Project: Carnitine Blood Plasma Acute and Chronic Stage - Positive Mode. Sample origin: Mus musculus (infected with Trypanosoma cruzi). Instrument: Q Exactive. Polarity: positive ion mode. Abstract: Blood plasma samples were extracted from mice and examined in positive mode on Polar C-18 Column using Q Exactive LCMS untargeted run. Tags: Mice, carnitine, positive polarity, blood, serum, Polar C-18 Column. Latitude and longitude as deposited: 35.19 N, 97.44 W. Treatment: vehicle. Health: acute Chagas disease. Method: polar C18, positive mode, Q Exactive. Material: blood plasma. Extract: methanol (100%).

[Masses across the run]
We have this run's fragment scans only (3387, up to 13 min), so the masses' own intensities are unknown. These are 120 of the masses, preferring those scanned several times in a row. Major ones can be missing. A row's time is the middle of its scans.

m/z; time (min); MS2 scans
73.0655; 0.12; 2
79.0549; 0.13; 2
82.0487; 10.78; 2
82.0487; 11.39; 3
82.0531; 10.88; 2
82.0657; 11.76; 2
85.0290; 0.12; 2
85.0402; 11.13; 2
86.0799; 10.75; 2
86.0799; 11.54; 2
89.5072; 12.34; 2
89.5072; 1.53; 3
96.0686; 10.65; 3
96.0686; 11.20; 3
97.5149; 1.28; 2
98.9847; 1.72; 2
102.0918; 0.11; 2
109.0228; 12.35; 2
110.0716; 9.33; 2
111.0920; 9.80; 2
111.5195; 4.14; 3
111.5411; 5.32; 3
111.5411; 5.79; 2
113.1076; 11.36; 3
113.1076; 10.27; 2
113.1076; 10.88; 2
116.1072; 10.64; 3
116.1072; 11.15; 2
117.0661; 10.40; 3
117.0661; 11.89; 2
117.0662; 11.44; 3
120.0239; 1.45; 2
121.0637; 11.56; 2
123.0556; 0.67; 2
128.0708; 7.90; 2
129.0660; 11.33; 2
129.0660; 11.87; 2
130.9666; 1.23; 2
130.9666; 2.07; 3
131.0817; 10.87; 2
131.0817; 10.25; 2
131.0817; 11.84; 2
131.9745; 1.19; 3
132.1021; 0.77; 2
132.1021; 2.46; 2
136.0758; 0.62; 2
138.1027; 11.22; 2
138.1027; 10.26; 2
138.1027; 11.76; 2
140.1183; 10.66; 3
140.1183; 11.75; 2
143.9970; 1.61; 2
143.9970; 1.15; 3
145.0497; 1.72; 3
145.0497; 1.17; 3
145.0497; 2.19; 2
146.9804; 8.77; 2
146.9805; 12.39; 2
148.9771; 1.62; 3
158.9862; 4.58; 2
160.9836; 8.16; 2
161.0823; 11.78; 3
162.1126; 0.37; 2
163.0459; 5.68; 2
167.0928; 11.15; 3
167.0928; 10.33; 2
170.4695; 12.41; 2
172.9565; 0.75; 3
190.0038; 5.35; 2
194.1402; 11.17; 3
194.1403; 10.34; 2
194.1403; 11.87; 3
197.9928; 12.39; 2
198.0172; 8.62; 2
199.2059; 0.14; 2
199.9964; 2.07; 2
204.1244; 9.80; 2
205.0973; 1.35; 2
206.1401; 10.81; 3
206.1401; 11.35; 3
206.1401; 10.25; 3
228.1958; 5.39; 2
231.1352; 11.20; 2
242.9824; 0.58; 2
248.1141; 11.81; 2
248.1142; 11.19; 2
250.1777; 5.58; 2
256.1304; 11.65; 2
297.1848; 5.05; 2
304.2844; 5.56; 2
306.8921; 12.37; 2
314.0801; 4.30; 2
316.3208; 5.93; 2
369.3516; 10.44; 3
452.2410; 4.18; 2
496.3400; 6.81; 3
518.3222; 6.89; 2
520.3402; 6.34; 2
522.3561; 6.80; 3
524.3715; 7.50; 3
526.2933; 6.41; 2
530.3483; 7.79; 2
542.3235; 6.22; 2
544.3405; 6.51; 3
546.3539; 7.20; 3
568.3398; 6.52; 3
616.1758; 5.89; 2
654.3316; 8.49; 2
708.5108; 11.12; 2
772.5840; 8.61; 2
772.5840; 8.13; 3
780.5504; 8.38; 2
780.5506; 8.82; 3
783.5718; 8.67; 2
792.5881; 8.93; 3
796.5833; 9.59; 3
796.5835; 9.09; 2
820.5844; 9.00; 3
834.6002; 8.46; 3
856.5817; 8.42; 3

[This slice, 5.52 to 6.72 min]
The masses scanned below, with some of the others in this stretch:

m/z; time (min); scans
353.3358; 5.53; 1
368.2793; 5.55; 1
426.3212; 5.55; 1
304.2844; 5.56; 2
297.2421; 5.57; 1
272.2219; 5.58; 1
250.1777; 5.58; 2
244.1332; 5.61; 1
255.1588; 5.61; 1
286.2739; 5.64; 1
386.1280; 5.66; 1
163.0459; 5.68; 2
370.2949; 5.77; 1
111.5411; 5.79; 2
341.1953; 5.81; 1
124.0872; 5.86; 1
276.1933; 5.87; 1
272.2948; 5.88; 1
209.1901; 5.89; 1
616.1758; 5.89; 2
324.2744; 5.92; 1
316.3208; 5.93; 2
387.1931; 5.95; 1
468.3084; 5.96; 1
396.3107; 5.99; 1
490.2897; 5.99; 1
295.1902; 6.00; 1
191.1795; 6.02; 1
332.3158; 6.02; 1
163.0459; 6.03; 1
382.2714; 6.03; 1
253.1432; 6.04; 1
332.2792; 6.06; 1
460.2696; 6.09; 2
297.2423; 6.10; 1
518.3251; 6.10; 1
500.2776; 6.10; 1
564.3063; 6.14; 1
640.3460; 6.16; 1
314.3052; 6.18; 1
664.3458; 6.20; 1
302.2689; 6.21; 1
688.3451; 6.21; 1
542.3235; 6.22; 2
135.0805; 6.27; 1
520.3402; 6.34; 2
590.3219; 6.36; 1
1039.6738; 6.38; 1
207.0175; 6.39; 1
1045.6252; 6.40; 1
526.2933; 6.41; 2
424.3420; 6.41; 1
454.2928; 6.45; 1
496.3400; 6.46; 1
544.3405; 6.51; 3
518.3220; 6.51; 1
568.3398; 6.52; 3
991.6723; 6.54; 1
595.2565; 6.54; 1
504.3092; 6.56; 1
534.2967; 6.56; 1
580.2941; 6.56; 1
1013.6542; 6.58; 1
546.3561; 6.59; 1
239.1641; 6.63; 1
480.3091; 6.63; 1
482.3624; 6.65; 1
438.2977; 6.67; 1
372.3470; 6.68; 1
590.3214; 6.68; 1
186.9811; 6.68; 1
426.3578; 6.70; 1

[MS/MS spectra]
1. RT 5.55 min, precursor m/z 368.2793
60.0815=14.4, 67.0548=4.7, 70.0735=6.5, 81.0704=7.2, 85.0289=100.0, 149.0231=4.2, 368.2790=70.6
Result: Composition C21H38NO4+; not identified further. Estimated probability 1.00. Class: Fatty Acyls.
Peak assignments: m/z 60.0815 C3H10N+; m/z 67.0548 C5H7+; m/z 81.0704 C6H9+; m/z 85.0289 C4H5O2+; m/z 149.0231 C8H5O3+; m/z 368.2790 C21H38NO4+ (precursor)

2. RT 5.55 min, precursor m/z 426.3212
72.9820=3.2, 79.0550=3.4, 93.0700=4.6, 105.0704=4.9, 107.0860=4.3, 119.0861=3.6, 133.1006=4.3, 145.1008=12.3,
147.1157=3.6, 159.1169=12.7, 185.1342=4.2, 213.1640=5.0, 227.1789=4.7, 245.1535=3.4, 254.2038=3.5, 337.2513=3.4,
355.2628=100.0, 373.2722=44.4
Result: [M+NH4]+, C24H40O5, CC(CCC(=O)O)C1CCC2C3C(O)CC4CC(O)CCC4(C)C3CC(O)C12C, cholic acid [level 2] No standard was run, so an isomer is possible. (Steroids and steroid derivatives).
Peak assignments: m/z 79.0550 C6H7+; m/z 93.0700 C7H9+; m/z 105.0704 C8H9+; m/z 107.0860 C8H11+; m/z 119.0861 C9H11+; m/z 133.1006 C10H13+; m/z 145.1008 C11H13+; m/z 159.1169 C12H15+; m/z 213.1640 C16H21+; m/z 227.1789 C17H23+; m/z 355.2628 C24H35O2+

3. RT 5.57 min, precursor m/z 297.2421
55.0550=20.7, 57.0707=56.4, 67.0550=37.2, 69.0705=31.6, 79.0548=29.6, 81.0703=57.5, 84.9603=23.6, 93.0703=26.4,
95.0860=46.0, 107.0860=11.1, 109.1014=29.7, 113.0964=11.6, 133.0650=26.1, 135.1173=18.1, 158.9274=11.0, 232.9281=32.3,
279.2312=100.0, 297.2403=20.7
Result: Composition C18H33O3+; not identified further. Estimated probability 1.00.
Peak assignments: m/z 55.0550 C4H7+; m/z 57.0707 C4H9+; m/z 67.0550 C5H7+; m/z 69.0705 C5H9+; m/z 79.0548 C6H7+; m/z 81.0703 C6H9+; m/z 93.0703 C7H9+; m/z 95.0860 C7H11+; m/z 107.0860 C8H11+; m/z 109.1014 C8H13+; m/z 113.0964 C7H13O+; m/z 133.0650 C9H9O+; m/z 135.1173 C10H15+; m/z 279.2312 C18H31O2+ (loss of H2O); m/z 297.2403 C18H33O3+ (precursor)

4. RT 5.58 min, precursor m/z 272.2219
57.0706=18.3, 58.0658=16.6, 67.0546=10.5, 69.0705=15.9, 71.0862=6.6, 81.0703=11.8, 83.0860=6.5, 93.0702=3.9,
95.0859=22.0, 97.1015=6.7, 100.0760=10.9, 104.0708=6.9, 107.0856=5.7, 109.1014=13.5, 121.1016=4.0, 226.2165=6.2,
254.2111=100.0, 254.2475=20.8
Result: C15H30NO3+; most likely C15H29NO3 as [M+H]+. No structure assigned. Estimated probability 0.72.
Structure candidates for C15H29NO3 [M+H]+, most likely first: 15-amino-15-oxopentadecanoic acid, NC(=O)CCCCCCCCCCCCCC(=O)O (in silico): 11%; N-Dodecanoyl-N-methylglycine, CCCCCCCCCCCC(=O)N(C)CC(=O)O: 6%; other: 83%
Peak assignments: m/z 57.0706 C4H9+; m/z 58.0658 C3H8N+; m/z 67.0546 C5H7+; m/z 69.0705 C5H9+; m/z 71.0862 C5H11+; m/z 81.0703 C6H9+; m/z 83.0860 C6H11+; m/z 95.0859 C7H11+; m/z 97.1015 C7H13+; m/z 100.0760 C5H10NO+; m/z 104.0708 C4H10NO2+; m/z 107.0856 C8H11+; m/z 109.1014 C8H13+; m/z 226.2165 C14H28NO+ (loss of CH2O2); m/z 254.2111 C15H28NO2+ (loss of H2O)

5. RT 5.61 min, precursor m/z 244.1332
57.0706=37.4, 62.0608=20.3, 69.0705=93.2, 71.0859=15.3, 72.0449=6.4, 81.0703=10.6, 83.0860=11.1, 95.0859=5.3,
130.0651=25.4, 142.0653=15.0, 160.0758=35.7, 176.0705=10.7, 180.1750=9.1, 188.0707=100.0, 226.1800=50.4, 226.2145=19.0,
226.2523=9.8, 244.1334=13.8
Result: C15H18NO2+; most likely C15H17NO2 as [M+H]+. No structure assigned. Estimated probability 0.89.
Structure candidates for C15H17NO2 [M+H]+, most likely first: CC(C)=CCOC(=O)Cc1c[nH]c2ccccc12 (in silico): 16%; Monaprenylindole A, CC(C)=CCc1ccc2c(CC(=O)O)c[nH]c2c1: 3%; other: 81%
Peak assignments: m/z 57.0706 C4H9+; m/z 62.0608 C2H8NO+; m/z 69.0705 C5H9+; m/z 71.0859 C5H11+; m/z 72.0449 C3H6NO+; m/z 81.0703 C6H9+; m/z 83.0860 C6H11+; m/z 95.0859 C7H11+; m/z 130.0651 C9H8N+; m/z 142.0653 C10H8N+; m/z 160.0758 C10H10NO+ (loss of C5H8O); m/z 176.0705 C10H10NO2+ (loss of C5H8); m/z 188.0707 C11H10NO2+ (loss of C4H8); m/z 244.1334 C15H18NO2+ (precursor)

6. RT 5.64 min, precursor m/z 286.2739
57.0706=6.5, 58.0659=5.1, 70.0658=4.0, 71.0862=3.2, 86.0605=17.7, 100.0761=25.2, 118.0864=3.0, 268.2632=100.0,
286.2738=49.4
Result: C17H36NO2+; most likely C17H35NO2 as [M+H]+. No structure assigned. Estimated probability 0.90.
Peak assignments: m/z 57.0706 C4H9+; m/z 58.0659 C3H8N+; m/z 70.0658 C4H8N+; m/z 86.0605 C4H8NO+; m/z 100.0761 C5H10NO+; m/z 268.2632 C17H34NO+ (loss of H2O); m/z 286.2738 C17H36NO2+ (precursor)

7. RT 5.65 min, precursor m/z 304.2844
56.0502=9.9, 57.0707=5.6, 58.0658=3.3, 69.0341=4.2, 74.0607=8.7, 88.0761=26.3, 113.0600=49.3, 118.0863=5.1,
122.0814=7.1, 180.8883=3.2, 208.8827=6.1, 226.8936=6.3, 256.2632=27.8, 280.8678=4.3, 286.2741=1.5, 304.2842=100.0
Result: Composition C17H38NO3+; not identified further. Estimated probability 0.99. Class: Organonitrogen compounds.
Peak assignments: m/z 56.0502 C3H6N+; m/z 57.0707 C4H9+; m/z 58.0658 C3H8N+; m/z 69.0341 C4H5O+; m/z 74.0607 C3H8NO+; m/z 88.0761 C4H10NO+; m/z 113.0600 C6H9O2+; m/z 118.0863 C5H12NO2+; m/z 122.0814 C4H12NO3+; m/z 256.2632 C16H34NO+ (loss of CH4O2); m/z 304.2842 C17H38NO3+ (precursor)

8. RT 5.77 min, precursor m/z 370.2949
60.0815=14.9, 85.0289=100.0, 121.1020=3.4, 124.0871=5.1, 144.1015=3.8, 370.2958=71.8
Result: C21H40NO4+; most likely C21H40NO4 as [M]+. No structure assigned. Estimated probability 0.87. Class: Fatty Acyls.
Peak assignments: m/z 60.0815 C3H10N+; m/z 85.0289 C4H5O2+; m/z 370.2958 C21H40NO4+ (precursor)

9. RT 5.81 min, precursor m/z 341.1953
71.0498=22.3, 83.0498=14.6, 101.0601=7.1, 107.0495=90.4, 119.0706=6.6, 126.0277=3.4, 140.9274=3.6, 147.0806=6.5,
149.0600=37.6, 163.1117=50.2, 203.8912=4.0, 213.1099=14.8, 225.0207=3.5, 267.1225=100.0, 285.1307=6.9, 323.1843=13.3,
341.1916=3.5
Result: Composition C18H29O6+; not identified further. Estimated probability 1.00. Class: Benzene and substituted derivatives.
Peak assignments: m/z 71.0498 C4H7O+; m/z 83.0498 C5H7O+; m/z 101.0601 C5H9O2+; m/z 107.0495 C7H7O+; m/z 119.0706 C5H11O3+; m/z 147.0806 C10H11O+; m/z 149.0600 C9H9O2+; m/z 163.1117 C11H15O+; m/z 267.1225 C14H19O5+ (loss of C4H10O)

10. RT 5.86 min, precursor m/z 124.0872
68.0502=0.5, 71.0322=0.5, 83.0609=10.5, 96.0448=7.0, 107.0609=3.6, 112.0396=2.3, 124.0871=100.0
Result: Composition C6H10N3+; not identified further. Estimated probability 1.00. Class: Diazines.
Peak assignments: m/z 68.0502 C4H6N+ (loss of C2H4N2); m/z 83.0609 C4H7N2+ (loss of C2H3N); m/z 107.0609 C6H7N2+ (loss of NH3); m/z 124.0871 C6H10N3+ (precursor)

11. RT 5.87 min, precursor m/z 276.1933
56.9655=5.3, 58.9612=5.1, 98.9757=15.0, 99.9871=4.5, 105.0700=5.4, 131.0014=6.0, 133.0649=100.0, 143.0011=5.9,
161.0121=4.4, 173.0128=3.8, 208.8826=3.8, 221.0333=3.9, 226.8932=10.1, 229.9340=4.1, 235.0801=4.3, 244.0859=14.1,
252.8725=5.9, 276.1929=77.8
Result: Composition C15H27NNaO2+; not identified further. Another ion of the same compound would help confirm this. Estimated probability 0.97.
Peak assignments: m/z 105.0700 C8H9+; m/z 133.0649 C9H9O+; m/z 276.1929 C15H27NNaO2+ (precursor)

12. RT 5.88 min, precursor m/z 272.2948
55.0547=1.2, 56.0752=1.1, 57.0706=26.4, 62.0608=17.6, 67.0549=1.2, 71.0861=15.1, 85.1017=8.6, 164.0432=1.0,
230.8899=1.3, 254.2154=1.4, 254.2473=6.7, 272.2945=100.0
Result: Composition C17H38NO+; not identified further. Estimated probability 1.00.
Peak assignments: m/z 55.0547 C4H7+; m/z 57.0706 C4H9+; m/z 62.0608 C2H8NO+; m/z 67.0549 C5H7+; m/z 71.0861 C5H11+; m/z 85.1017 C6H13+; m/z 272.2945 C17H38NO+ (precursor)

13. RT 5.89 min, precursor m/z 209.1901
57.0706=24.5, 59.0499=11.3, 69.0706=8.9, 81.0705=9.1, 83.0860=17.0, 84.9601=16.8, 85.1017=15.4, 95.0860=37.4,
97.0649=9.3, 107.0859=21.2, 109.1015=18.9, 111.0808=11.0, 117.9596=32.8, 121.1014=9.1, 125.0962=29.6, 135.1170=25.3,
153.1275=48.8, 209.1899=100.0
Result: Composition C14H25O+; not identified further. Estimated probability 1.00.
Peak assignments: m/z 57.0706 C4H9+; m/z 59.0499 C3H7O+; m/z 69.0706 C5H9+; m/z 81.0705 C6H9+; m/z 83.0860 C6H11+; m/z 85.1017 C6H13+; m/z 95.0860 C7H11+; m/z 97.0649 C6H9O+; m/z 107.0859 C8H11+; m/z 109.1015 C8H13+; m/z 111.0808 C7H11O+ (loss of C7H14); m/z 121.1014 C9H13+ (loss of C5H12O); m/z 125.0962 C8H13O+ (loss of C6H12); m/z 135.1170 C10H15+ (loss of C4H10O); m/z 153.1275 C10H17O+ (loss of C4H8); m/z 209.1899 C14H25O+ (precursor)

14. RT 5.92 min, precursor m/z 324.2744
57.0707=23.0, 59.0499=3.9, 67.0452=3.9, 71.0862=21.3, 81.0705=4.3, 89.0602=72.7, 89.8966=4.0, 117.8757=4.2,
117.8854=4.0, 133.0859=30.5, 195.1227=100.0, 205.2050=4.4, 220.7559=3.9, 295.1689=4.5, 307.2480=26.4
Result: Tentatively CCCCCCCCOCCOCCOCCOCCO (C16H34O5, [M+NH4]+). Estimated probability 0.62. Class: Organooxygen compounds.
Structure candidates for C16H34O5 [M+NH4]+, most likely first: CCCCCCCCOCCOCCOCCOCCO: 62%; other: 38%
Peak assignments: m/z 57.0707 C4H9+; m/z 71.0862 C5H11+; m/z 81.0705 C6H9+; m/z 89.0602 C4H9O2+; m/z 133.0859 C6H13O3+; m/z 195.1227 C8H19O5+; m/z 307.2480 C16H35O5+ (loss of NH3)

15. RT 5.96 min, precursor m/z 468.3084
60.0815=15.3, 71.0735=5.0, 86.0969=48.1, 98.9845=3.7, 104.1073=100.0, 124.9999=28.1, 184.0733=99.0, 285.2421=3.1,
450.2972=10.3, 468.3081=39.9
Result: Level 3: LPC 14:0 | C22H46NO7P | [M+H]+. The spectrum gives chain length, not branching or attachment site.
Peak assignments: m/z 60.0815 C3H10N+; m/z 86.0969 C5H12N+; m/z 104.1073 C5H14NO+; m/z 124.9999 C2H6O4P+; m/z 184.0733 C5H15NO4P+; m/z 450.2972 C22H45NO6P+ (loss of H2O); m/z 468.3081 C22H47NO7P+ (precursor)

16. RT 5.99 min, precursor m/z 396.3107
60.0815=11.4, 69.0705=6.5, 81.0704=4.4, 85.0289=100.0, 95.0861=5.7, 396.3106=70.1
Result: Composition C23H42NO4+; not identified further. Estimated probability 1.00. Class: Fatty Acyls.
Peak assignments: m/z 60.0815 C3H10N+; m/z 69.0705 C5H9+; m/z 81.0704 C6H9+; m/z 85.0289 C4H5O2+; m/z 95.0861 C7H11+; m/z 396.3106 C23H42NO4+ (precursor)

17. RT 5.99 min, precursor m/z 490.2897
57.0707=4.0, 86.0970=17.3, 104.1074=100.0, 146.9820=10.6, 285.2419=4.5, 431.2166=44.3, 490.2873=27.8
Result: Appears at about the same time as scan 15, and the two masses fit one molecule, C22H46NO7P, as [M+H]+ there and [M+Na]+ here. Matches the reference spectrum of LPC 14:0: C22H46NO7P, ion [M+Na]+. Branching and the place of the chain on the backbone are not determined. (lysophosphatidylcholine).
Peak assignments: m/z 86.0970 C5H12N+; m/z 104.1074 C5H14NO+; m/z 146.9820 C2H5NaO4P+; m/z 285.2419 C17H33O3+; m/z 431.2166 C19H37NaO7P+ (loss of C3H9N); m/z 490.2873 C22H46NNaO7P+ (precursor)

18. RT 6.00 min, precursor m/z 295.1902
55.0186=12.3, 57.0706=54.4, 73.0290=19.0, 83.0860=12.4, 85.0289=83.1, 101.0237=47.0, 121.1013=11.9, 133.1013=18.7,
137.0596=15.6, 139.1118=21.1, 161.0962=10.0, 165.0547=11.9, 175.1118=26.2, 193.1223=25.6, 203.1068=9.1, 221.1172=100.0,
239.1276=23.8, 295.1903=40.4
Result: C17H27O4+; most likely C17H26O4 as [M+H]+. No structure assigned. Estimated probability 0.88.
Peak assignments: m/z 55.0186 C3H3O+; m/z 57.0706 C4H9+; m/z 73.0290 C3H5O2+; m/z 83.0860 C6H11+; m/z 85.0289 C4H5O2+; m/z 101.0237 C4H5O3+; m/z 121.1013 C9H13+; m/z 133.1013 C10H13+; m/z 137.0596 C8H9O2+; m/z 139.1118 C9H15O+; m/z 161.0962 C11H13O+; m/z 165.0547 C9H9O3+; m/z 175.1118 C12H15O+; m/z 193.1223 C12H17O2+; m/z 221.1172 C13H17O3+ (loss of C4H10O); m/z 239.1276 C13H19O4+ (loss of C4H8); m/z 295.1903 C17H27O4+ (precursor)

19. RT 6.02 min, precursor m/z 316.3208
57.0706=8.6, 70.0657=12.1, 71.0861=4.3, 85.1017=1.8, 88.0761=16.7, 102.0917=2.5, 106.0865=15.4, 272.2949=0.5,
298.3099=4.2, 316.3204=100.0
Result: Composition C19H42NO2+; not identified further. Estimated probability 1.00.
Peak assignments: m/z 57.0706 C4H9+; m/z 71.0861 C5H11+; m/z 85.1017 C6H13+; m/z 298.3099 C19H40NO+ (loss of H2O); m/z 316.3204 C19H42NO2+ (precursor)

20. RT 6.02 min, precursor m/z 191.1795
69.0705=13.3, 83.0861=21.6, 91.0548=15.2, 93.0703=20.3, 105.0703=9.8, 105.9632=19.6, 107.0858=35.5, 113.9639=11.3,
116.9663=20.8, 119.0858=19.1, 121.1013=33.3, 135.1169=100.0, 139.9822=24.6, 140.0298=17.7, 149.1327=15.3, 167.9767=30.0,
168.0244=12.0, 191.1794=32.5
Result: Composition C14H23+; not identified further. Estimated probability 1.00.
Peak assignments: m/z 69.0705 C5H9+; m/z 83.0861 C6H11+; m/z 91.0548 C7H7+; m/z 93.0703 C7H9+ (loss of C7H14); m/z 105.0703 C8H9+ (loss of C6H14); m/z 107.0858 C8H11+ (loss of C6H12); m/z 119.0858 C9H11+ (loss of C5H12); m/z 121.1013 C9H13+ (loss of C5H10); m/z 135.1169 C10H15+ (loss of C4H8); m/z 149.1327 C11H17+ (loss of C3H6); m/z 191.1794 C14H23+ (precursor)

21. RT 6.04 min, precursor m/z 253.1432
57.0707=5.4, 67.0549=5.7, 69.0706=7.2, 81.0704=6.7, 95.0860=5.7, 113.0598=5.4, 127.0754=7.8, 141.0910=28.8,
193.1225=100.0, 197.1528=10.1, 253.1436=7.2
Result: C14H21O4+; most likely C14H20O4 as [M+H]+. No structure assigned. Estimated probability 0.82.
Structure candidates for C14H20O4 [M+H]+, most likely first: dimethyl adamantane-1,3-dicarboxylate, COC(=O)C12CC3CC(C1)CC(C(=O)OC)(C3)C2: 45%; other: 55%
Peak assignments: m/z 57.0707 C4H9+; m/z 67.0549 C5H7+; m/z 69.0706 C5H9+; m/z 81.0704 C6H9+; m/z 95.0860 C7H11+; m/z 113.0598 C6H9O2+; m/z 127.0754 C7H11O2+; m/z 141.0910 C8H13O2+; m/z 193.1225 C12H17O2+ (loss of C2H4O2); m/z 253.1436 C14H21O4+ (precursor)

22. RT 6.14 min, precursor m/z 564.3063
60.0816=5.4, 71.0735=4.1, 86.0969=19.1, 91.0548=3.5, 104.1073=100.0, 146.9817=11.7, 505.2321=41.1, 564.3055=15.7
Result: Tentatively the lipid LPC 20:5 (C28H48NO7P, [M+Na]+). Estimated probability 0.51.
Peak assignments: m/z 60.0816 C3H10N+; m/z 86.0969 C5H12N+; m/z 104.1073 C5H14NO+; m/z 146.9817 C2H5NaO4P+; m/z 505.2321 C25H39NaO7P+ (loss of C3H9N); m/z 564.3055 C28H48NNaO7P+ (precursor)

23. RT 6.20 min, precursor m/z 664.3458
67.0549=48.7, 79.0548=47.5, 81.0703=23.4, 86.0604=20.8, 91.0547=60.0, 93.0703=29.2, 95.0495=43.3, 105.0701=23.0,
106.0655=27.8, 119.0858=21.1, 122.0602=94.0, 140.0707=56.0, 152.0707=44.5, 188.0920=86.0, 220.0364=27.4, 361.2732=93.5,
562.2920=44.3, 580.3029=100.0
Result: C31H55NO12P+; most likely C31H54NO12P as [M+H]+. No structure assigned. Estimated probability 0.92.
Structure candidates for C31H54NO12P [M+H]+, most likely first: CCCCCC=CCC=CCC=CCC=CCCCC(=O)OC(CO)COP(=O)(O)OCCNCC1(O)OCC(O)C(O)C1O (in silico): 14%; CCCCCC=CCC=CCC=CCC=CCCCC(=O)OCC(O)COP(=O)(O)OCCNCC1(O)OCC(O)C(O)C1O (in silico): 8%; other: 78%
Peak assignments: m/z 67.0549 C5H7+; m/z 79.0548 C6H7+; m/z 81.0703 C6H9+; m/z 86.0604 C4H8NO+; m/z 91.0547 C7H7+; m/z 93.0703 C7H9+; m/z 95.0495 C6H7O+; m/z 105.0701 C8H9+; m/z 106.0655 C7H8N+; m/z 119.0858 C9H11+; m/z 122.0602 C7H8NO+; m/z 140.0707 C7H10NO2+; m/z 152.0707 C8H10NO2+; m/z 188.0920 C8H14NO4+; m/z 220.0364 C11H8O5+•; m/z 361.2732 C23H37O3+

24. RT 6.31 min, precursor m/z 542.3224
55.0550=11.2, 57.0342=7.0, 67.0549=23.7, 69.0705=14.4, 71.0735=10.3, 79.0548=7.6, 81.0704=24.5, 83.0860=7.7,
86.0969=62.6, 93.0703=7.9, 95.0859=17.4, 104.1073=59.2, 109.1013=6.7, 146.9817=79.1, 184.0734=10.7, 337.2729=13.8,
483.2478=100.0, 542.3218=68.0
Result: Appears at about the same time as scan 22, and together they fit one molecule, C28H48NO7P, as [M+Na]+ there and [M+H]+ here. From this scan alone: C26H50NNaO7P+; most likely C26H50NO7P as [M+Na]+. No structure assigned. Estimated probability 0.96. Class: Glycerophospholipids.
Peak assignments: m/z 55.0550 C4H7+; m/z 57.0342 C3H5O+; m/z 67.0549 C5H7+; m/z 69.0705 C5H9+; m/z 79.0548 C6H7+; m/z 81.0704 C6H9+; m/z 83.0860 C6H11+; m/z 86.0969 C5H12N+; m/z 93.0703 C7H9+; m/z 95.0859 C7H11+; m/z 104.1073 C5H14NO+; m/z 109.1013 C8H13+; m/z 146.9817 C2H5NaO4P+; m/z 337.2729 C19H38NaO3+; m/z 483.2478 C23H41NaO7P+ (loss of C3H9N); m/z 542.3218 C26H50NNaO7P+ (precursor)

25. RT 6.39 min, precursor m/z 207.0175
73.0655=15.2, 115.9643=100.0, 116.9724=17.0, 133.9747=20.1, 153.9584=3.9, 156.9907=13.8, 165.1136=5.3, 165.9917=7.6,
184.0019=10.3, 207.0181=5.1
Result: Likely inorganic or metal-containing ion. Estimated probability 0.80.

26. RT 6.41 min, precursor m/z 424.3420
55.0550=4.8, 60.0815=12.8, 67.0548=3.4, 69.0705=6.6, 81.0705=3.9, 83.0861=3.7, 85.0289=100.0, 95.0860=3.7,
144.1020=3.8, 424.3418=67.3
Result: Composition C25H46NO4+; not identified further. Estimated probability 1.00. Class: Fatty Acyls.
Peak assignments: m/z 55.0550 C4H7+; m/z 60.0815 C3H10N+; m/z 69.0705 C5H9+; m/z 85.0289 C4H5O2+; m/z 424.3418 C25H46NO4+ (precursor)

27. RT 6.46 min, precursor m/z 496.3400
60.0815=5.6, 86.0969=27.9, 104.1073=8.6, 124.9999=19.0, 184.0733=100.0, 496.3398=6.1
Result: [M+H]+ of LPC 16:0, C24H50NO7P (rule-based lipid annotation).
Peak assignments: m/z 60.0815 C3H10N+; m/z 86.0969 C5H12N+; m/z 104.1073 C5H14NO+; m/z 124.9999 C2H6O4P+; m/z 184.0733 C5H15NO4P+; m/z 496.3398 C24H51NO7P+ (precursor)

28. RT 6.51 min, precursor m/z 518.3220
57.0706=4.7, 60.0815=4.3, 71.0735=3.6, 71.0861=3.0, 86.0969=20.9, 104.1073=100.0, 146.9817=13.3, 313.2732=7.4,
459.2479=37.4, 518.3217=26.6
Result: Appears at about the same time as scan 27, and the two masses fit one molecule, C24H50NO7P, as [M+H]+ there and [M+Na]+ here. Lipid LPC 16:0 (C24H50NO7P, [M+Na]+), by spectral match. Compound class: lysophosphatidylcholine.
Peak assignments: m/z 57.0706 C4H9+; m/z 60.0815 C3H10N+; m/z 71.0861 C5H11+; m/z 86.0969 C5H12N+; m/z 104.1073 C5H14NO+; m/z 146.9817 C2H5NaO4P+; m/z 313.2732 C19H37O3+; m/z 459.2479 C21H41NaO7P+ (loss of C3H9N); m/z 518.3217 C24H50NNaO7P+ (precursor)

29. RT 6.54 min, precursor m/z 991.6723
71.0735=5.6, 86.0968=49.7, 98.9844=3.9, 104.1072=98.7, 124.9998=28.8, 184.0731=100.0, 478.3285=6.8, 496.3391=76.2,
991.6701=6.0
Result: Comes out with scan 27, and the two masses fit one molecule, C24H50NO7P, as [M+H]+ there and [2M+H]+ here. So this ion is probably C48H101N2O14P2+.
Peak assignments: m/z 86.0968 C5H12N+; m/z 104.1072 C5H14NO+; m/z 124.9998 C2H6O4P+; m/z 184.0731 C5H15NO4P+; m/z 478.3285 C24H49NO6P+; m/z 991.6701 C48H101N2O14P2+ (precursor)

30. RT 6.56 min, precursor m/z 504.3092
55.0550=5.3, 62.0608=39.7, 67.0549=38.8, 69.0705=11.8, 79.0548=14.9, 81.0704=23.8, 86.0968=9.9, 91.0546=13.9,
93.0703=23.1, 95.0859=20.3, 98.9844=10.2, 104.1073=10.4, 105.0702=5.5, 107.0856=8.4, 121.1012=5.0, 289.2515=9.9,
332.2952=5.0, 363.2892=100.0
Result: lysophosphatidylethanolamine; LPE 20:3; C25H46NO7P; [M+H]+. Double-bond position and branching are not determined.
Peak assignments: m/z 55.0550 C4H7+; m/z 62.0608 C2H8NO+; m/z 67.0549 C5H7+; m/z 69.0705 C5H9+; m/z 79.0548 C6H7+; m/z 81.0704 C6H9+; m/z 91.0546 C7H7+; m/z 93.0703 C7H9+; m/z 95.0859 C7H11+; m/z 98.9844 H4O4P+; m/z 105.0702 C8H9+; m/z 107.0856 C8H11+; m/z 121.1012 C9H13+; m/z 332.2952 C22H38NO+; m/z 363.2892 C23H39O3+

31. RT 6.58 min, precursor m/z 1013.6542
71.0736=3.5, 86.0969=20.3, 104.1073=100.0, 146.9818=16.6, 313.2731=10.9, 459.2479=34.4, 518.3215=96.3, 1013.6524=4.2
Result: Composition C48H100N2NaO14P2+; not identified further. Estimated probability 0.99. Class: Glycerophospholipids.
Peak assignments: m/z 86.0969 C5H12N+; m/z 104.1073 C5H14NO+; m/z 146.9818 C2H5NaO4P+; m/z 313.2731 C19H37O3+; m/z 1013.6524 C48H100N2NaO14P2+ (precursor)

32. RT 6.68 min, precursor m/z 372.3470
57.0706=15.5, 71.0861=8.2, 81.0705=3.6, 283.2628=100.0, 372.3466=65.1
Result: [M]+ of C22H46NO3; probably 2-hexadecanoyloxyethyl-(2-hydroxyethyl)-dimethylazanium, CCCCCCCCCCCCCCCC(=O)OCC[N+](C)(C)CCO or a near isomer. Estimated probability 0.71.
Peak assignments: m/z 57.0706 C4H9+; m/z 71.0861 C5H11+; m/z 283.2628 C18H35O2+ (loss of C4H11NO); m/z 372.3466 C22H46NO3+ (precursor)

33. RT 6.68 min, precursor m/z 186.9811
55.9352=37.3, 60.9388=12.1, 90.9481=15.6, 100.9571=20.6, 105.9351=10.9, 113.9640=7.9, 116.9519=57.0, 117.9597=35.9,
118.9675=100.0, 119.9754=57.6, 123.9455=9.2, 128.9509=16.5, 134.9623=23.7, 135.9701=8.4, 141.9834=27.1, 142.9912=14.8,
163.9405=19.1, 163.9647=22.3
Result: Likely inorganic or metal-containing ion. Estimated probability 0.80.

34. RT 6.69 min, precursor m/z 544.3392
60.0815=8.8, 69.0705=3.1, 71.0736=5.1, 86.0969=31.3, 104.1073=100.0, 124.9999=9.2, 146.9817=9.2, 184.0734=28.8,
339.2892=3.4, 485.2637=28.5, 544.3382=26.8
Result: C26H52NNaO7P+; most likely C26H52NO7P as [M+Na]+. No structure assigned. Estimated probability 0.81. Class: Glycerophospholipids.
Peak assignments: m/z 60.0815 C3H10N+; m/z 86.0969 C5H12N+; m/z 104.1073 C5H14NO+; m/z 146.9817 C2H5NaO4P+; m/z 485.2637 C23H43NaO7P+ (loss of C3H9N); m/z 544.3382 C26H52NNaO7P+ (precursor)

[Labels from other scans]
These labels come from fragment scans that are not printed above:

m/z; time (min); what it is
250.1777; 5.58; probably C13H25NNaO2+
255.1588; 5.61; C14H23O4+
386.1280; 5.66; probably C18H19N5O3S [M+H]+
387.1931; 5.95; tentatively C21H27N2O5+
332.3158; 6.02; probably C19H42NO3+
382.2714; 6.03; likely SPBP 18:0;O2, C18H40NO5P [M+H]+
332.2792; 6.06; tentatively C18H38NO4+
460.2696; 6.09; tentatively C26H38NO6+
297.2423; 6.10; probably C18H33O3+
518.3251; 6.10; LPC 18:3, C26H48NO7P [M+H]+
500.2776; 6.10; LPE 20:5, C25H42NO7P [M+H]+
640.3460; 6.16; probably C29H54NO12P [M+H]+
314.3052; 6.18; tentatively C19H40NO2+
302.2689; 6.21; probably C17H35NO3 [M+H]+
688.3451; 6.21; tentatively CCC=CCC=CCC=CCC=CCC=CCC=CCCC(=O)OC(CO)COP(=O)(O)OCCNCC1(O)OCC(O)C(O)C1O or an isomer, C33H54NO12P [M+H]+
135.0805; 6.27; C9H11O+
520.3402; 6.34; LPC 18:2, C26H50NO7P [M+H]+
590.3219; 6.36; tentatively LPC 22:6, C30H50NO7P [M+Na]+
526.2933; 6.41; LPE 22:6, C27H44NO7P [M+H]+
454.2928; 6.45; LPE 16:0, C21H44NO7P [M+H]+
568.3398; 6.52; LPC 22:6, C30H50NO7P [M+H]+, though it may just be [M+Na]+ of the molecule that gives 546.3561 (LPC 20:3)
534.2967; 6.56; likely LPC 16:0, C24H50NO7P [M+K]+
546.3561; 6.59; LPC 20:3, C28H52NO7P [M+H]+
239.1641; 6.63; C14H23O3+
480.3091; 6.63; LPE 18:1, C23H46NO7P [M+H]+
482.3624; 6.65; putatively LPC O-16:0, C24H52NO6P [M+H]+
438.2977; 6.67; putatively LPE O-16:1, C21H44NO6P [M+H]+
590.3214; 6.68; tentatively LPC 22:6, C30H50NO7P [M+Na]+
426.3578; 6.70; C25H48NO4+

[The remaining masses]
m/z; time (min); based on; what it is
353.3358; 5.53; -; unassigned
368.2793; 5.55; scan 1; C21H38NO4+
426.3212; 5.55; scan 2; putatively cholic acid, C24H40O5 [M+NH4]+
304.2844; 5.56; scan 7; C17H38NO3+
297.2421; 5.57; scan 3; C18H33O3+
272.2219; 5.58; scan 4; probably C15H29NO3 [M+H]+
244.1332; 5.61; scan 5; probably C15H17NO2 [M+H]+
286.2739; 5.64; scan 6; probably C17H35NO2 [M+H]+
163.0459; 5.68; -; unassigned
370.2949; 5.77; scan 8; probably C21H40NO4 [M]+
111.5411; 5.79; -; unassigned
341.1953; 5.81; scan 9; C18H29O6+
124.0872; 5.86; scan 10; C6H10N3+
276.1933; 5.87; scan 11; probably C15H27NNaO2+
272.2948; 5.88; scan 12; C17H38NO+
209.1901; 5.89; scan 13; C14H25O+
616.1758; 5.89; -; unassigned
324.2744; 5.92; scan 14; tentatively CCCCCCCCOCCOCCOCCOCCO, C16H34O5 [M+NH4]+, usually a lab contaminant
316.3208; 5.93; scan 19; C19H42NO2+
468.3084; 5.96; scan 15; LPC 14:0, C22H46NO7P [M+H]+
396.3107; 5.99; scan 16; C23H42NO4+
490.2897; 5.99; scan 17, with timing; probably [M+Na]+ of the molecule that gives 468.3084 (LPC 14:0)
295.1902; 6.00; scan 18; probably C17H26O4 [M+H]+
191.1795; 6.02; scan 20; C14H23+
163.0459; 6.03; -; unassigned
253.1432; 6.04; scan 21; probably C14H20O4 [M+H]+
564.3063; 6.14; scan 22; tentatively LPC 20:5, C28H48NO7P [M+Na]+
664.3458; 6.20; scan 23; probably C31H54NO12P [M+H]+
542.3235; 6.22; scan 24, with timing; probably C26H50NO7P [M+Na]+, though it may just be [M+H]+ of the molecule that gives 564.3063 (tentatively LPC 20:5)
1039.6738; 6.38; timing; probably [2M+H]+ of the molecule that gives 520.3402 (LPC 18:2)
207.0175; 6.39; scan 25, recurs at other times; probably an inorganic or metal-containing ion (perhaps background, or a peak's tail)
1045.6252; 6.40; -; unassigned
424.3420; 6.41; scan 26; C25H46NO4+
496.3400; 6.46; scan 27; LPC 16:0, C24H50NO7P [M+H]+
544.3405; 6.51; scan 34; probably C26H52NO7P [M+Na]+
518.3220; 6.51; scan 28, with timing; probably [M+Na]+ of the molecule that gives 496.3400 (LPC 16:0)
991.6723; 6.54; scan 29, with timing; probably [2M+H]+ of the molecule that gives 496.3400 (LPC 16:0)
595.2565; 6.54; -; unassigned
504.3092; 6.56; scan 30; LPE 20:3, C25H46NO7P [M+H]+
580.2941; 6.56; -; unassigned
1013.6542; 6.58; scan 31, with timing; probably [2M+Na]+ of the molecule that gives 534.2967 (likely LPC 16:0)
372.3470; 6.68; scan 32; likely 2-hexadecanoyloxyethyl-(2-hydroxyethyl)-dimethylazanium or an isomer, C22H46NO3 [M]+
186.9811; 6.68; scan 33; probably an inorganic or metal-containing ion

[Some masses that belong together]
- At 5.96 min, 2 masses probably come from one molecule, LPC 14:0 (C22H46NO7P): 468.3084 [M+H]+ and 490.2897 [M+Na]+.
- At 6.34 min, 2 masses probably come from one molecule, LPC 18:2 (C26H50NO7P): 520.3402 [M+H]+ and 1039.6738 [2M+H]+.
- At 6.46 min, 3 masses probably come from one molecule, LPC 16:0 (C24H50NO7P): 496.3400 [M+H]+, 518.3220 [M+Na]+ and 991.6723 [2M+H]+.
- At 6.56 min, 2 masses probably come from one molecule, likely LPC 16:0 (C24H50NO7P): 534.2967 [M+K]+ and 1013.6542 [2M+Na]+.